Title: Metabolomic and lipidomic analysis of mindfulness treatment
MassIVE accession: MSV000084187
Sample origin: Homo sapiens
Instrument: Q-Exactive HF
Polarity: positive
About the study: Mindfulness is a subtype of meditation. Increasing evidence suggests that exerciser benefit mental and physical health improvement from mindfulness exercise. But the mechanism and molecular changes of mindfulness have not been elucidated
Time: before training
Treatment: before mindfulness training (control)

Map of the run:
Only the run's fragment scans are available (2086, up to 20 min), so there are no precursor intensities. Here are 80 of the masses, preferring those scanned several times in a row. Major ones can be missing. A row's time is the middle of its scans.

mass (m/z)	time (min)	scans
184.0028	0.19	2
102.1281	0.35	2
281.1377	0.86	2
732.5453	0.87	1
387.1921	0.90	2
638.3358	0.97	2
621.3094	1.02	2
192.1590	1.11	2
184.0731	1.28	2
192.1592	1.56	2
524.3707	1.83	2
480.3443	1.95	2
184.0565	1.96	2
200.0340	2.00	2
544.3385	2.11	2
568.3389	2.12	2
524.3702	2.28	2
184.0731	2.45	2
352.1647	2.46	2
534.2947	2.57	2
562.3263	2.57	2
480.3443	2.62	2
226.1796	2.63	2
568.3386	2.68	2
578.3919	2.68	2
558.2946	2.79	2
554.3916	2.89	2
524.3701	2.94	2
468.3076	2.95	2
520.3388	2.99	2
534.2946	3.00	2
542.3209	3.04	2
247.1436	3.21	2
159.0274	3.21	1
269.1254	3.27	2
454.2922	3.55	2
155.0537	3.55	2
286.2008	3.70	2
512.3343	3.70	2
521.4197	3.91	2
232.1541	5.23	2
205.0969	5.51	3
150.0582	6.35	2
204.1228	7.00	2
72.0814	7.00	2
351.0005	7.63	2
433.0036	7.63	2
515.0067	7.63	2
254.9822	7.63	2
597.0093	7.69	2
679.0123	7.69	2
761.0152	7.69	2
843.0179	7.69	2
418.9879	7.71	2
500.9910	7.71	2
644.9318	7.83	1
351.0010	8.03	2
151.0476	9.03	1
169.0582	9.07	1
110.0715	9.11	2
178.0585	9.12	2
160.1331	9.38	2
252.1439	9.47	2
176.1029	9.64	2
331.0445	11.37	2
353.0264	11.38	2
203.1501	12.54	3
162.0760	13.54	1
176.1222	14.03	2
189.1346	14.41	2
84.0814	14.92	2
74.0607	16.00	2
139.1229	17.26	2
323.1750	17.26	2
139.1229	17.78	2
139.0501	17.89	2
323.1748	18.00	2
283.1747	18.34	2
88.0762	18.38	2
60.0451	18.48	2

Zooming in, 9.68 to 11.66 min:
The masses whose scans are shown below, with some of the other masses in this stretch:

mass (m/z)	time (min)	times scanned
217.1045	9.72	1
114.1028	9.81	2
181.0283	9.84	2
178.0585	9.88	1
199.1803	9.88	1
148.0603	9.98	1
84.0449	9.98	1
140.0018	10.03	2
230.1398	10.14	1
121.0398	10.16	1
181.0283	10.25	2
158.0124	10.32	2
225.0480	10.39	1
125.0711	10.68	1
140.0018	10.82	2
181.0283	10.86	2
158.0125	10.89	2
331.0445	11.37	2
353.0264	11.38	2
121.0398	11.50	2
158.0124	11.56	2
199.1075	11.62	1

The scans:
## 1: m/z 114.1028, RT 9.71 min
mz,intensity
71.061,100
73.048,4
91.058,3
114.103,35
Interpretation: Ion formula probably C5H12N3+. Confidence 0.64.
Peak formulas, by exact mass: 114.103 C5H12N3+ precursor; 71.061 C3H7N2+ (C2H5N lost)

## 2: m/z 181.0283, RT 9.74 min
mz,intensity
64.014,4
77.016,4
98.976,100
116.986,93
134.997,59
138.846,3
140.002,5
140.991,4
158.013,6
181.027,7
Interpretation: Reads as calcium adduct ion (CaC6H9N2O2+). Confidence 0.89.

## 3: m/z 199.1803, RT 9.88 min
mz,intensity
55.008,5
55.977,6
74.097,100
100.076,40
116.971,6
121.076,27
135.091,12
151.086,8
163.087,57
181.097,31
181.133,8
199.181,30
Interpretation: Ion C11H23N2O+, likely [M+H]+ of C11H22N2O; structure open. Confidence 0.92. Likely class: Organic carbonic acids and derivatives.
Peak formulas, by exact mass: 199.181 C11H23N2O+ precursor; 100.076 C5H10NO+ (C6H13N lost); 74.097 C4H12N+
Chance of each structure for C11H22N2O [M+H]+: 3-cyclohexyl-1,1-diethylurea, CCN(CC)C(=O)NC1CCCCC1 0.08; 3-(cyclopentylmethyl)-1,1-diethylurea, CCN(CC)C(=O)NCC1CCCC1 0.05; something else 0.87

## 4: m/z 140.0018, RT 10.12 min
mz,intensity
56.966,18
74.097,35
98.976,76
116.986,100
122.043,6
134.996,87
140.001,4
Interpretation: Reads as inorganic or metal-containing ion. Confidence 0.80.

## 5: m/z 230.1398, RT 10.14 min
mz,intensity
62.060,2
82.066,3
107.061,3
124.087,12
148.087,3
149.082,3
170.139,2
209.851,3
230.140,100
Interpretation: Ion formula probably C12H16N5+. Confidence 0.62.
Peak formulas, by exact mass: 230.140 C12H16N5+ precursor; 149.082 C7H9N4+ (C5H7N lost); 148.087 C8H10N3+ (C4H6N2 lost); 124.087 C6H10N3+; 107.061 C6H7N2+; 82.066 C5H8N+

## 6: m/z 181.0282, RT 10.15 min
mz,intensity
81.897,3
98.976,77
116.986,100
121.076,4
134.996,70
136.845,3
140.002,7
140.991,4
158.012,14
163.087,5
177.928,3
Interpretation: Reads as calcium adduct ion (CaC6H9N2O2+). Confidence 0.89.

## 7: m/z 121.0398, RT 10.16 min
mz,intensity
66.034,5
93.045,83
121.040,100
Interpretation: Ion C6H5N2O+, likely [M+H]+ of C6H4N2O; structure open. Confidence 0.91.
Peak formulas, by exact mass: 121.040 C6H5N2O+ precursor; 93.045 C5H5N2+ (CO lost); 66.034 C4H4N+ (C2HNO lost)

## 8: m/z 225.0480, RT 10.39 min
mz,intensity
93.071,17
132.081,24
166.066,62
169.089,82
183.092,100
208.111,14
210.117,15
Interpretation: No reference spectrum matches. No formula scored well.

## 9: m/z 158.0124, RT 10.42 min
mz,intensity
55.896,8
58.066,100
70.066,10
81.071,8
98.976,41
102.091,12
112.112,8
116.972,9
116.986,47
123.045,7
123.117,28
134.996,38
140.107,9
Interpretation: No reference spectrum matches. No formula scored well. Fragments with one fitting formula: 123.045 C7H7O2+.

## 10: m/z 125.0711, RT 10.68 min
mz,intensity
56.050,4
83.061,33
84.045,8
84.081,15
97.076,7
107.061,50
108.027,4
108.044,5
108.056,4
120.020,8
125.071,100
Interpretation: Ion C6H9N2O+, likely [M+H]+ of C6H8N2O; structure open. Confidence 0.84.
Peak formulas, by exact mass: 125.071 C6H9N2O+ precursor; 108.044 C6H6NO+ (NH3 lost); 107.061 C6H7N2+ (H2O lost); 97.076 C5H9N2+ (CO lost); 84.045 C4H6NO+ (C2H3N lost); 83.061 C4H7N2+ (C2H2O lost); 56.050 C3H6N+ (C3H3NO lost)

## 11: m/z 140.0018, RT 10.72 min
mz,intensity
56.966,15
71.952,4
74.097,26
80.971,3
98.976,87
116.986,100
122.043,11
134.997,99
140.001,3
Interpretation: Reads as inorganic or metal-containing ion. Confidence 0.80.

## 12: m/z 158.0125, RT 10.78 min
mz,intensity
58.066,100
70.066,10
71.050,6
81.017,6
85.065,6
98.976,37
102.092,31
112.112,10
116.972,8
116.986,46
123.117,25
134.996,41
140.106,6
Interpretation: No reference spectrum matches. No formula scored well.

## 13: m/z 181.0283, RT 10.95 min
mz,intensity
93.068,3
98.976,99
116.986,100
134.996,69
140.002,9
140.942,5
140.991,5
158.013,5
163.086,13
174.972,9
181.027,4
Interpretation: Reads as inorganic or metal-containing ion. Confidence 0.80.

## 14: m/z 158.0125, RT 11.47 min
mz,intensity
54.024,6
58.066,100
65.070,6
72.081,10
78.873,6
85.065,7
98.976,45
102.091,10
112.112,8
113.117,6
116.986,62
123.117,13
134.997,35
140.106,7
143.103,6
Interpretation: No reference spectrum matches. No formula scored well.

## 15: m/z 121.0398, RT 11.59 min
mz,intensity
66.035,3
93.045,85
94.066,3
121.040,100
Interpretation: Ion C6H5N2O+, likely [M+H]+ of C6H4N2O; structure open. Confidence 0.78.
Peak formulas, by exact mass: 121.040 C6H5N2O+ precursor; 93.045 C5H5N2+ (CO lost)

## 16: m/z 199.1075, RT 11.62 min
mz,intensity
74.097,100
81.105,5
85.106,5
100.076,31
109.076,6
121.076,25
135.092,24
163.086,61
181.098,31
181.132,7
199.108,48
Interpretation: Ion C9H15N2O3+, likely [M+H]+ of C9H14N2O3; structure open. Confidence 0.92.
Peak formulas, by exact mass: 199.108 C9H15N2O3+ precursor; 181.098 C9H13N2O2+ (H2O lost); 163.086 C9H11N2O+ (2 H2O lost); 135.092 C8H11N2+ (CH2O2 + H2O lost); 121.076 C7H9N2+ (C2H6O3 lost); 109.076 C6H9N2+ (C3H6O3 lost); 100.076 C5H10NO+ (C4H5NO2 lost); 74.097 C4H12N+
Chance of each structure for C9H14N2O3 [M+H]+: 2-Methyl-3-(2',3',4'-trihydroxybutyl)pyrazine, Cc1nccnc1CC(O)C(O)CO 0.34; 4-(6-methylpyrazin-2-yl)butane-1,2,3-triol, Cc1cncc(CC(O)C(O)CO)n1 0.09; something else 0.57

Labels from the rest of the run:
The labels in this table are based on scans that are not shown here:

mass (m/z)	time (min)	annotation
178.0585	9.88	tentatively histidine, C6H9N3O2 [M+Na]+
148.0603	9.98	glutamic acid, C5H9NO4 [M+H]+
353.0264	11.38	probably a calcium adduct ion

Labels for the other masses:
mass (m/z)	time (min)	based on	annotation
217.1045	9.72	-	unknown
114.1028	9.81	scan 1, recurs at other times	tentatively C5H12N3+ (perhaps background, or a peak's tail)
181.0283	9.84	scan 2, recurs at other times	probably a calcium adduct ion (perhaps background, or a peak's tail)
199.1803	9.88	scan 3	probably C11H22N2O [M+H]+
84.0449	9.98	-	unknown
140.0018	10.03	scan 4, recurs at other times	probably an inorganic or metal-containing ion (perhaps background, or a peak's tail)
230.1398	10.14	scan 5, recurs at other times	tentatively C12H16N5+ (perhaps background, or a peak's tail)
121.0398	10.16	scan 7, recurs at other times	probably C6H4N2O [M+H]+ (perhaps background, or a peak's tail)
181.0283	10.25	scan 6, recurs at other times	probably a calcium adduct ion (perhaps background, or a peak's tail)
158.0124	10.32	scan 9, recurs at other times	unknown (perhaps background, or a peak's tail)
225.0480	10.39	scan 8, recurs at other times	unknown (perhaps background, or a peak's tail)
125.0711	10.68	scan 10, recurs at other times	probably C6H8N2O [M+H]+ (perhaps background, or a peak's tail)
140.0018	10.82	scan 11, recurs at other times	probably an inorganic or metal-containing ion (perhaps background, or a peak's tail)
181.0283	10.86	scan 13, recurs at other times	probably an inorganic or metal-containing ion (perhaps background, or a peak's tail)
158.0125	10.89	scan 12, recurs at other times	unknown (perhaps background, or a peak's tail)
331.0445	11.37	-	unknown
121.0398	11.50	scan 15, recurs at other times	probably C6H4N2O [M+H]+ (perhaps background, or a peak's tail)
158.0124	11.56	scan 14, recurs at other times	unknown (perhaps background, or a peak's tail)
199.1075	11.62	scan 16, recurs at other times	probably C9H14N2O3 [M+H]+ (perhaps background, or a peak's tail)